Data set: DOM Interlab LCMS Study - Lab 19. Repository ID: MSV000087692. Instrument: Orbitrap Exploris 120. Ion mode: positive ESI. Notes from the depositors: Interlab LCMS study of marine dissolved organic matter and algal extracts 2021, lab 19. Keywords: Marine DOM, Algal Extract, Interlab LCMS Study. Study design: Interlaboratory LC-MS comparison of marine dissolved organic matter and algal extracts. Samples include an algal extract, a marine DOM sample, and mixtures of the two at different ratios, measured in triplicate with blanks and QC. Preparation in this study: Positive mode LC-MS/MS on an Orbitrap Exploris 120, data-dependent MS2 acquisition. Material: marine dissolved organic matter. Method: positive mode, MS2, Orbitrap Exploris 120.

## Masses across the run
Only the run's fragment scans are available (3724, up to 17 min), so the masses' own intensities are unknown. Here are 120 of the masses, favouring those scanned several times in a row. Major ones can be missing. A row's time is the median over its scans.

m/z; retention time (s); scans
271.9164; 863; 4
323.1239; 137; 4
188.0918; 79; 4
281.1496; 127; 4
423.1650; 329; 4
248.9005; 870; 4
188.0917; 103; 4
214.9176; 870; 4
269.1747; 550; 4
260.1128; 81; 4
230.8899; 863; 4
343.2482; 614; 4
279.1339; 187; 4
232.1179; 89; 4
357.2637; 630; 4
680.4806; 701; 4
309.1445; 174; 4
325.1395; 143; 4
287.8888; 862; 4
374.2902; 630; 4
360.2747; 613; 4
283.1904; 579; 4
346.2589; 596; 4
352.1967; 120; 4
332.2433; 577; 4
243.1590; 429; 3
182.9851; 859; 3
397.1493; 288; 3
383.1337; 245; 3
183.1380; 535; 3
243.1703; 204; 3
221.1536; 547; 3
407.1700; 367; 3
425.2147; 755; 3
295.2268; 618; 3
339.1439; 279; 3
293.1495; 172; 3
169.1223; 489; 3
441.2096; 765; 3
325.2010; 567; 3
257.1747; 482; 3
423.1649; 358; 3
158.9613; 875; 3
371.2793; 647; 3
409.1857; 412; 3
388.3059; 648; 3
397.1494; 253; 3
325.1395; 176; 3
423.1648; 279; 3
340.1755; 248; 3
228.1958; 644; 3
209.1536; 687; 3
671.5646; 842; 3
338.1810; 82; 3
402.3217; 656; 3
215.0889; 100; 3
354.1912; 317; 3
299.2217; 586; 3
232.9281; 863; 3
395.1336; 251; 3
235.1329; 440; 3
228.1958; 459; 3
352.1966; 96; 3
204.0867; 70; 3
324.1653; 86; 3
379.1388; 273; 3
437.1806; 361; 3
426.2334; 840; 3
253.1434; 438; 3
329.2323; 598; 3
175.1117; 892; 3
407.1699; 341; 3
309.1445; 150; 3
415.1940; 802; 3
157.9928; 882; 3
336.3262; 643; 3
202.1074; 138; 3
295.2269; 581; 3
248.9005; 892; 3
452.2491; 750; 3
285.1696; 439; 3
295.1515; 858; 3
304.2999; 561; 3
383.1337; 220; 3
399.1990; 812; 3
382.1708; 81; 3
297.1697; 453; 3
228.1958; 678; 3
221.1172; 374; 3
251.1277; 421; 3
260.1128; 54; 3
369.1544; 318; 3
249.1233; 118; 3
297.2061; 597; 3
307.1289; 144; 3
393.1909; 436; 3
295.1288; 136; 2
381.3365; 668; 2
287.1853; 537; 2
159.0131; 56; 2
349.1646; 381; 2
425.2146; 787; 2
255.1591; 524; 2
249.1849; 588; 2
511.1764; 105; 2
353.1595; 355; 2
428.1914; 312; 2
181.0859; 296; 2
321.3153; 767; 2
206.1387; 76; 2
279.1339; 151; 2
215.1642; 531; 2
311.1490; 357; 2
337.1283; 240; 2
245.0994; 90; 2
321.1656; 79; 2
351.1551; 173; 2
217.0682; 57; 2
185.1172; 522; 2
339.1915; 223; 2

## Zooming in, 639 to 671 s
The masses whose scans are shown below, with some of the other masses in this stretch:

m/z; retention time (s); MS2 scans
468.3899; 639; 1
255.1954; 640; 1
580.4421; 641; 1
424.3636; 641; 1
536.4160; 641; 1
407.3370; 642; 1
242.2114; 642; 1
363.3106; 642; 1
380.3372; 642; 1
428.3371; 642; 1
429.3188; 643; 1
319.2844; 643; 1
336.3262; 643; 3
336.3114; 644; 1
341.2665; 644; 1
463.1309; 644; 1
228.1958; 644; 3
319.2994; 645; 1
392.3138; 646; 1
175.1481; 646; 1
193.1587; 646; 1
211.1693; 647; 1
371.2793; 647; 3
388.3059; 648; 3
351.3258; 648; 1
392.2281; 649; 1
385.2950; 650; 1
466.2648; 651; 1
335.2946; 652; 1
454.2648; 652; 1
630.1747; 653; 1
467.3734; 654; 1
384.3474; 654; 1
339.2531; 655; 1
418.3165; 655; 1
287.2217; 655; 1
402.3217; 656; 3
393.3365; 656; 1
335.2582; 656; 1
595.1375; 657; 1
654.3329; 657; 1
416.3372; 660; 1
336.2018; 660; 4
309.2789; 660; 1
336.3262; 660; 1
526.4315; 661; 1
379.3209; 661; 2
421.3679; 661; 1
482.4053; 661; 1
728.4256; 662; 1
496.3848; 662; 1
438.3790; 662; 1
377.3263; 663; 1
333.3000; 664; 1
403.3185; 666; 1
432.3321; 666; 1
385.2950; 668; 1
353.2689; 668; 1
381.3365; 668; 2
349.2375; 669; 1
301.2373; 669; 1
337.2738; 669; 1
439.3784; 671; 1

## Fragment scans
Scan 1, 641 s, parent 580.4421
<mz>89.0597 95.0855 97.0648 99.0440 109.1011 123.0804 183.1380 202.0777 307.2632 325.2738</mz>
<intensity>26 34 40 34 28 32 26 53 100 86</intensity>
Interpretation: Ion C30H62NO9+, likely [M+NH4]+ of C30H58O9; structure open. Estimated probability 0.89.
Chance of each structure for C30H58O9 [M+NH4]+: 9% CCCCCCC(O)CC=CCCCCCCCC(=O)OCCOCCOCCOCCOCCOCCO (in silico); 3% CCCCCCCCC1OC1CCCCCCCC(=O)OCCOCCOCCOCCOCCOCCO (in silico); 88% none of these

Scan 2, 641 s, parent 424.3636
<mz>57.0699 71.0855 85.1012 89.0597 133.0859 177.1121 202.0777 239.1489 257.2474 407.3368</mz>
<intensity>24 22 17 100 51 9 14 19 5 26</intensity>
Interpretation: Fragments: 407.3368 C22H47O6+, 239.1489 C10H23O6+, 71.0855 C5H11+, 57.0699 C4H9+. Likely Laureth-5, CCCCCCCCCCCCOCCOCCOCCOCCOCCO or a close isomer (C22H46O6, [M+NH4]+). Estimated probability 0.80.

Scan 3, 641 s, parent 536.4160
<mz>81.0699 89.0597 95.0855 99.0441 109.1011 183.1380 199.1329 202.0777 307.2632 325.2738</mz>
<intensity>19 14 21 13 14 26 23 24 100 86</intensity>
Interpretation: Fragments: 199.1329 C11H19O3+, 183.1380 C11H19O2+. Tentative composition C28H58NO8+.

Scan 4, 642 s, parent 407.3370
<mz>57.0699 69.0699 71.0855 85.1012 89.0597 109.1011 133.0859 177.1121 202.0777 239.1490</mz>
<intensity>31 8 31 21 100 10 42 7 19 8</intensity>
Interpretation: Comes out with scan 2, and together they fit one molecule, C22H46O6, as [M+NH4]+ there and [M+H]+ here. Peaks explained: 85.1012 C6H13+, 71.0855 C5H11+, 69.0699 C5H9+, 57.0699 C4H9+. C22H46O6, [M+H]+: Laureth-5 or an isomer (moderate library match). CCCCCCCCCCCCOCCOCCOCCOCCOCCO Chain isomers are possible.

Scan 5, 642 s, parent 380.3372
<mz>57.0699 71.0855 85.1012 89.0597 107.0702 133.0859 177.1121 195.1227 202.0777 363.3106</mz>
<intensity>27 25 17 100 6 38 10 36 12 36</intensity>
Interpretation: Fragments: 363.3106 C20H43O5+, 195.1227 C8H19O5+, 71.0855 C5H11+, 57.0699 C4H9+. Likely 3,6,9,12-Tetraoxatetracosan-1-ol, CCCCCCCCCCCCOCCOCCOCCOCCO or a close isomer (C20H42O5, [M+NH4]+). Estimated probability 0.79.

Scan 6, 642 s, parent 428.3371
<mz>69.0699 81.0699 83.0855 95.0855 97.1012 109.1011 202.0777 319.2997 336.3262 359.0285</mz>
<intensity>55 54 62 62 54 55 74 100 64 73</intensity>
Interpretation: Fragments: 336.3262 C22H42NO+, 319.2997 C22H39O+. Tentative composition C24H46NO5+. Estimated probability 0.61.

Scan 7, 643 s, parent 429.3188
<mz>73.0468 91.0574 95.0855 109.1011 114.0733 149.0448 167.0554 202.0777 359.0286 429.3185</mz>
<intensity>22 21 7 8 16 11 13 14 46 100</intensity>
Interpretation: Comes out with scan 2, and the two masses fit one molecule, C22H46O6, as [M+NH4]+ there and [M+Na]+ here. That would make the ion C22H46NaO6+.

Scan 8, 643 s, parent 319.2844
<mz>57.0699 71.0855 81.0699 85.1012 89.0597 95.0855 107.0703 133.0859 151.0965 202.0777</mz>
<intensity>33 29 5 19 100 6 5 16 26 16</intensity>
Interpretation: Fragments: 151.0965 C6H15O4+, 107.0703 C4H11O3+, 85.1012 C6H13+, 71.0855 C5H11+, 57.0699 C4H9+. Neutral formula C18H38O4 ([M+H]+); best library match Triethylene Glycol Monododecyl Ether, SMILES CCCCCCCCCCCCOCCOCCOCCO. Chain isomers are possible.

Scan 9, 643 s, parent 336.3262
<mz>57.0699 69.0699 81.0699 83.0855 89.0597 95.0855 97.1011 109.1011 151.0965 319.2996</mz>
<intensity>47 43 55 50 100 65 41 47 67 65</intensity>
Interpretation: Tentative composition C22H42NO+. This scan alone may not settle the call. Estimated probability 0.87.

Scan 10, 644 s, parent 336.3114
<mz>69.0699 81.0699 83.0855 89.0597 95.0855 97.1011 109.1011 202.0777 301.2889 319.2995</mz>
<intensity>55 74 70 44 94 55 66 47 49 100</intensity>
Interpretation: Elutes with scan 8, and together they fit one molecule, C18H38O4, as [M+H]+ there and [M+NH4]+ here. That would make the ion C18H42NO4+.

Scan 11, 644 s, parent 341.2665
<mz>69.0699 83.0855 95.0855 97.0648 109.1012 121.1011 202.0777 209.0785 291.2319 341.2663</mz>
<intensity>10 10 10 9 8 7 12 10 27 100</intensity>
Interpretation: Comes out with scan 8, and together they fit one molecule, C18H38O4, as [M+H]+ there and [M+Na]+ here. That would make the ion C18H38NaO4+.

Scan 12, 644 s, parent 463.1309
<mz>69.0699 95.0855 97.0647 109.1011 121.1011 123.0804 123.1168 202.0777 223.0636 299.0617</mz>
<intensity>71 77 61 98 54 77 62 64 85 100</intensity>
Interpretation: Fragments with one fitting formula: 123.1168 C9H15+, 109.1011 C8H13+, 97.0647 C6H9O+, 95.0855 C7H11+, 69.0699 C5H9+.

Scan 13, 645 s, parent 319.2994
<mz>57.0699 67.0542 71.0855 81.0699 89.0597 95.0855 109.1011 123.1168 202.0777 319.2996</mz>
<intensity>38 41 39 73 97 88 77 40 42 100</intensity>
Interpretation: Fragments: 123.1168 C9H15+, 109.1011 C8H13+, 95.0855 C7H11+, 81.0699 C6H9+, 71.0855 C5H11+, 67.0542 C5H7+. Tentative composition C22H39O+. Estimated probability 0.82.

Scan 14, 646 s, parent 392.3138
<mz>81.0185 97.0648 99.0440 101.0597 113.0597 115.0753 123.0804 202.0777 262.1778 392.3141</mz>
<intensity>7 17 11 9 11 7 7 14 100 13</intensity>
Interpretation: Ranked ion formulas (unconfirmed): C22H43NNaO3+ 0.12. Fragments with one fitting formula: 115.0753 C6H11O2+, 113.0597 C6H9O2+, 101.0597 C5H9O2+, 99.0440 C5H7O2+, 97.0648 C6H9O+.

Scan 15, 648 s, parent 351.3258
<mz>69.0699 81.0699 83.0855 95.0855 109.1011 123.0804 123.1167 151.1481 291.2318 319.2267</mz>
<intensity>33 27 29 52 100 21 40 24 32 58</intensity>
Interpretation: Ion C23H43O2+, likely [M+H]+ of C23H42O2; structure open. Estimated probability 0.75.

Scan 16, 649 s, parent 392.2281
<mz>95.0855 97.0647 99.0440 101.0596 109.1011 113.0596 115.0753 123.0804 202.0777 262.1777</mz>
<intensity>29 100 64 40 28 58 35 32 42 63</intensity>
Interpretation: Assigned ions: 113.0596 C6H9O2+, 101.0596 C5H9O2+, 99.0440 C5H7O2+, 97.0647 C6H9O+. Tentative composition C18H34NO8+. Estimated probability 0.64.

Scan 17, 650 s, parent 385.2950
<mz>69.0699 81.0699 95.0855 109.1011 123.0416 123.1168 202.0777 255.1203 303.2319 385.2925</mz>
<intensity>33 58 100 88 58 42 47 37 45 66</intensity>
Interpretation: Assigned ions: 303.2319 C20H31O2+, 123.1168 C9H15+, 109.1011 C8H13+, 95.0855 C7H11+, 81.0699 C6H9+, 69.0699 C5H9+. Tentative composition C22H41O5+. Estimated probability 0.71.

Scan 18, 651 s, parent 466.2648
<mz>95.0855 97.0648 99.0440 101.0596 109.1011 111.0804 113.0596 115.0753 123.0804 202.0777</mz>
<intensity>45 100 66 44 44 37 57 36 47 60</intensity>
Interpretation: Fragments: 113.0596 C6H9O2+, 99.0440 C5H7O2+, 97.0648 C6H9O+. Ion C21H40NO10+, likely [M+NH4]+ of C21H36O10; structure open. Estimated probability 0.76.

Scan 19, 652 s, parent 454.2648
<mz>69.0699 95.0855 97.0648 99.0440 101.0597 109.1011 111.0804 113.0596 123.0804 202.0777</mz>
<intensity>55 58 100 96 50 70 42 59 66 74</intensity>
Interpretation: Assigned ions: 109.1011 C8H13+, 99.0440 C5H7O2+, 97.0648 C6H9O+. Ion C20H40NO10+, likely [M+NH4]+ of C20H36O10; structure open. Estimated probability 0.82.

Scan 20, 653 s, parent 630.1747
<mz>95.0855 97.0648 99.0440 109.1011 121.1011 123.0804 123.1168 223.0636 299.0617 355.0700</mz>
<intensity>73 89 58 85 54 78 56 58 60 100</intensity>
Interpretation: Fragments with one fitting formula: 123.1168 C9H15+, 109.1011 C8H13+, 99.0440 C5H7O2+, 97.0648 C6H9O+, 95.0855 C7H11+.

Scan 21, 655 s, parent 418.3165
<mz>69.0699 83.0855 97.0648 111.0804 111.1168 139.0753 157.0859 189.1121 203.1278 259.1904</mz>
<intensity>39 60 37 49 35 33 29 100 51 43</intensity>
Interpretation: Fragments: 203.1278 C10H19O4+, 189.1121 C9H17O4+, 111.0804 C7H11O+, 83.0855 C6H11+. Ion C22H44NO6+, likely [M+NH4]+ of C22H40O6; structure open. Estimated probability 0.83.

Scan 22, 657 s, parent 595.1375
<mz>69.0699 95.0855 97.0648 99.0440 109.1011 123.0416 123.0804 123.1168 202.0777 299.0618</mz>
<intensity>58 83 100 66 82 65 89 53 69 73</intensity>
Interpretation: Reads as siloxane background ion. This scan alone may not settle the call. Estimated probability 0.93.

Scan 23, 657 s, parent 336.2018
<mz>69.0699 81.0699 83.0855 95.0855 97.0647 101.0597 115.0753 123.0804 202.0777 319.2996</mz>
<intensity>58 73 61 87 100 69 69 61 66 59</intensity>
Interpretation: Peaks explained: 115.0753 C6H11O2+, 101.0597 C5H9O2+, 97.0647 C6H9O+, 95.0855 C7H11+, 83.0855 C6H11+, 81.0699 C6H9+. Ion C15H30NO7+, likely [M+NH4]+ of C15H26O7; structure open. Estimated probability 0.80.

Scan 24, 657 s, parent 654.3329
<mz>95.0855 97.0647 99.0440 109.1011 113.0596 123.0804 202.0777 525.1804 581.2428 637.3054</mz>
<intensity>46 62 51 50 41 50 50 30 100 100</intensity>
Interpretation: Tentative composition C33H54NO8P2+. This scan alone may not settle the call. Estimated probability 0.76.

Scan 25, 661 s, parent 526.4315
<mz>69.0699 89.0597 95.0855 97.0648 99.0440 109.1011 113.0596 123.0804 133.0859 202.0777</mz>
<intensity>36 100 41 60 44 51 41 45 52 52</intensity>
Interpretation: Tentative composition C27H60NO8+. The call may need more than this one scan. Estimated probability 0.78.
Chance of each structure for C27H56O8 [M+NH4]+: 13% CCCCCCCCCCOCC(C)OCC(C)OCC(C)OCCOCCOCCOCCO (in silico); 87% none of these

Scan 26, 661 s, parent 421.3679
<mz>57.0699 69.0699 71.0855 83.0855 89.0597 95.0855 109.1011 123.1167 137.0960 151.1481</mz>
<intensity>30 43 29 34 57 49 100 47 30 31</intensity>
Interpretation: Fragment formulas: 123.1167 C9H15+, 109.1011 C8H13+, 95.0855 C7H11+, 69.0699 C5H9+. Ion C27H49O3+, likely [M+H]+ of C27H48O3; structure open. Estimated probability 0.74.

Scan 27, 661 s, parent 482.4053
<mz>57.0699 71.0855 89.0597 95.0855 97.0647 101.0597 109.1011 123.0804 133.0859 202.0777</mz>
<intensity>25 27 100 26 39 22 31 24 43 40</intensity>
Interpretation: Ion C25H56NO7+, likely [M+NH4]+ of C25H52O7; structure open. This scan alone may not settle the call. Estimated probability 0.87.
Chance of each structure for C25H52O7 [M+NH4]+: 12% CCCCCCCCCCCCCOCCOCCOCCOCCOCCOCCO; 4% CCCCCCCCCCCC(C)OCCOCCOCCOCCOCCOCCO (in silico); 84% none of these

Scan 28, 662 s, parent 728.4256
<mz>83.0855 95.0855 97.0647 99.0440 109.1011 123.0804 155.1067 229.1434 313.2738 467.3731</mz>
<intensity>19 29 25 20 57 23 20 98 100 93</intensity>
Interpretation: Assigned ions: 467.3731 C28H51O5+, 313.2738 C19H37O3+, 229.1434 C12H21O4+, 109.1011 C8H13+, 97.0647 C6H9O+, 95.0855 C7H11+. A weak lead: SQDG 25:1;O, C34H62O13S, [M+NH4]+. Estimated probability 0.80.

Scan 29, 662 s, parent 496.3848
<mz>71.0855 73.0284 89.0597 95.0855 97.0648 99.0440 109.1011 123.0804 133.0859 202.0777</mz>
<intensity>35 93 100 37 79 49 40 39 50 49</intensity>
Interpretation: Tentative composition C25H54NO8+. The call may need more than this one scan. Estimated probability 0.54.
Chance of each structure for C25H50O8 [M+NH4]+: 12% CCCCCCCCCCCCOCCOCCOCCOCCOCCOCC(=O)OC; 88% none of these

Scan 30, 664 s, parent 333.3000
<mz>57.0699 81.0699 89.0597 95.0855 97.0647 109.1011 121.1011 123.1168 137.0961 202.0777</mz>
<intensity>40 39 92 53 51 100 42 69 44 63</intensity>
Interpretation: Tentative composition C19H41O4+. The call may need more than this one scan. Estimated probability 0.61.
Chance of each structure for C19H40O4 [M+H]+: 26% 2-[2-(2-tridecoxyethoxy)ethoxy]ethanol, CCCCCCCCCCCCCOCCOCCOCCO; 74% none of these

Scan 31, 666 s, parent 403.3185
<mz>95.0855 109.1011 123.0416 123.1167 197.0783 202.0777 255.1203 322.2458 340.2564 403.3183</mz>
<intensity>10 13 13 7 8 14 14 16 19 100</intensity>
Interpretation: Ion C24H44NaO3+, likely [M+Na]+ of C24H44O3; structure open. This ion alone may not settle the call. Estimated probability 0.77.

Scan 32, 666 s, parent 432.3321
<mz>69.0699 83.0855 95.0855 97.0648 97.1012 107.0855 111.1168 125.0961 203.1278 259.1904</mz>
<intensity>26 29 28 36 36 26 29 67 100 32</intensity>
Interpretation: Assigned ions: 203.1278 C10H19O4+, 125.0961 C8H13O+, 97.1012 C7H13+, 97.0648 C6H9O+. Ion C23H46NO6+, likely [M+NH4]+ of C23H42O6; structure open. Estimated probability 0.85.

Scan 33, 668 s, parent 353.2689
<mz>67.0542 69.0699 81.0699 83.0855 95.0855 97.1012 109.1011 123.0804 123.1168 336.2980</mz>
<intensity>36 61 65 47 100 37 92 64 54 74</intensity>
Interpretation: Fragments with one fitting formula: 123.1168 C9H15+, 109.1011 C8H13+, 95.0855 C7H11+, 81.0699 C6H9+, 69.0699 C5H9+.

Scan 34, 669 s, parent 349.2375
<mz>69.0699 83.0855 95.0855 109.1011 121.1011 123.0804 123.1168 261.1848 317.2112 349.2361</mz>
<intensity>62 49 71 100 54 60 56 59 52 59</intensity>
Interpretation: Tentative composition C21H33O4+. The call may need more than this one scan. Estimated probability 0.55.

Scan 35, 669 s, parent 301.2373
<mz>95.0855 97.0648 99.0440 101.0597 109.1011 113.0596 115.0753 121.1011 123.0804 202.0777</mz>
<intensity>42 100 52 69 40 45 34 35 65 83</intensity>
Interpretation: Assigned ions: 101.0597 C5H9O2+, 99.0440 C5H7O2+, 97.0648 C6H9O+. Ion C17H33O4+, likely [M+H]+ of C17H32O4; structure open. Estimated probability 0.89.

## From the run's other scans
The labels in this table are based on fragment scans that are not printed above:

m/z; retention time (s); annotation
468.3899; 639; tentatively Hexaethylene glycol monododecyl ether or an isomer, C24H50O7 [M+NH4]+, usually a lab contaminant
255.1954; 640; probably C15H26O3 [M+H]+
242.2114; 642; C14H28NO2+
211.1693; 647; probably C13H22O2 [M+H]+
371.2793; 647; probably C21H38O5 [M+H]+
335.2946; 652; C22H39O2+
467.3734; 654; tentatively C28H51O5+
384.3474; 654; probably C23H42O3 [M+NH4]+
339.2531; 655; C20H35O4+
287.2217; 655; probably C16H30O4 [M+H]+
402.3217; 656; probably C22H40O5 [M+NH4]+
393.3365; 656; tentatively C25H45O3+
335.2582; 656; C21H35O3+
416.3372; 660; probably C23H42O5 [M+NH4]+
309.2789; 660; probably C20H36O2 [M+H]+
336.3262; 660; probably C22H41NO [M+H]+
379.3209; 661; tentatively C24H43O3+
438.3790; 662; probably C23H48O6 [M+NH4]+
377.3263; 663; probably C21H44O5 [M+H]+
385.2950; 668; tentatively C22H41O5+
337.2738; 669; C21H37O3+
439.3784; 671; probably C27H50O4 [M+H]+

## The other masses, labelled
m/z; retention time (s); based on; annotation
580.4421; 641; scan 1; probably C30H58O9 [M+NH4]+
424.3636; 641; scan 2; likely Laureth-5 or an isomer, C22H46O6 [M+NH4]+, usually a lab contaminant
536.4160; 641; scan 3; tentatively C28H58NO8+
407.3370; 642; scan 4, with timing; probably [M+H]+ of the molecule that gives 424.3636 (likely Laureth-5 or an isomer), usually a lab contaminant
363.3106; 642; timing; probably [M+H]+ of the molecule that gives 380.3372 (likely 3,6,9,12-Tetraoxatetracosan-1-ol or an isomer), usually a lab contaminant
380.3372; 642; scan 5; likely 3,6,9,12-Tetraoxatetracosan-1-ol or an isomer, C20H42O5 [M+NH4]+, usually a lab contaminant
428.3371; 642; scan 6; tentatively C24H46NO5+
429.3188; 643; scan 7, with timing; probably [M+Na]+ of the molecule that gives 424.3636 (likely Laureth-5 or an isomer), usually a lab contaminant
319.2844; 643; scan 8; putatively Triethylene Glycol Monododecyl Ether or an isomer, C18H38O4 [M+H]+, usually a lab contaminant
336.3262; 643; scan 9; tentatively C22H42NO+
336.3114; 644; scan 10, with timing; probably [M+NH4]+ of the molecule that gives 319.2844 (putatively Triethylene Glycol Monododecyl Ether or an isomer), usually a lab contaminant
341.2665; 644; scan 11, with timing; probably [M+Na]+ of the molecule that gives 319.2844 (putatively Triethylene Glycol Monododecyl Ether or an isomer), usually a lab contaminant
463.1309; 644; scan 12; unknown
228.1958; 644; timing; probably [M+NH4]+ of the molecule that gives 211.1693 (C13H22O2)
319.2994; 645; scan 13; tentatively C22H39O+
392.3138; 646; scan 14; unknown
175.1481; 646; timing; probably [M+H-2H2O]+ of the molecule that gives 211.1693 (C13H22O2)
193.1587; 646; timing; probably [M+H-H2O]+ of the molecule that gives 211.1693 (C13H22O2)
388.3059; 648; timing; probably [M+NH4]+ of the molecule that gives 371.2793 (C21H38O5)
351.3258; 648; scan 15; probably C23H42O2 [M+H]+
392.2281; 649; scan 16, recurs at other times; tentatively C18H34NO8+ (perhaps background, or a peak's tail)
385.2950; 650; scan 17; tentatively C22H41O5+
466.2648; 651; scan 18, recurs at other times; probably C21H36O10 [M+NH4]+ (perhaps background, or a peak's tail)
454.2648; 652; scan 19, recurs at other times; probably C20H36O10 [M+NH4]+ (perhaps background, or a peak's tail)
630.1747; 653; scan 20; unknown
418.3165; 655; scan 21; probably C22H40O6 [M+NH4]+
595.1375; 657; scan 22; probably a siloxane background ion
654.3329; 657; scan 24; tentatively C33H54NO8P2+
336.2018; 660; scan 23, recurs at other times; probably C15H26O7 [M+NH4]+ (perhaps background, or a peak's tail)
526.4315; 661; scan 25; tentatively C27H60NO8+
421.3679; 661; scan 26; probably C27H48O3 [M+H]+
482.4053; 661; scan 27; probably C25H52O7 [M+NH4]+
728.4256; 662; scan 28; tentatively SQDG 25:1;O, C34H62O13S [M+NH4]+
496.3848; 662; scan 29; tentatively C25H54NO8+
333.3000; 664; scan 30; tentatively C19H41O4+
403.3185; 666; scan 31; probably C24H44O3 [M+Na]+
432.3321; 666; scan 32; probably C23H42O6 [M+NH4]+
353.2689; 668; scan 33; unknown
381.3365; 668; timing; probably [M+H]+ of the molecule that gives 403.3185 (C24H44O3)
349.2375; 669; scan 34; tentatively C21H33O4+
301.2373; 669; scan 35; probably C17H32O4 [M+H]+

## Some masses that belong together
- At 641 s, 3 masses probably come from one molecule, likely Laureth-5 or an isomer (C22H46O6), usually a lab contaminant: 424.3636 [M+NH4]+, 407.3370 [M+H]+ and 429.3188 [M+Na]+.
- At 642 s, 2 masses probably come from one molecule, likely 3,6,9,12-Tetraoxatetracosan-1-ol or an isomer (C20H42O5), usually a lab contaminant: 380.3372 [M+NH4]+ and 363.3106 [M+H]+.
- At 643 s, 3 masses probably come from one molecule, putatively Triethylene Glycol Monododecyl Ether or an isomer (C18H38O4), usually a lab contaminant: 319.2844 [M+H]+, 341.2665 [M+Na]+ and 336.3114 [M+NH4]+.
- At 647 s, 4 masses probably come from one molecule, C13H22O2: 211.1693 [M+H]+, 228.1958 [M+NH4]+, 193.1587 [M+H-H2O]+ and 175.1481 [M+H-2H2O]+.
- At 647 s, 2 masses probably come from one molecule, C21H38O5: 371.2793 [M+H]+ and 388.3059 [M+NH4]+.
- At 666 s, 2 masses probably come from one molecule, C24H44O3: 403.3185 [M+Na]+ and 381.3365 [M+H]+.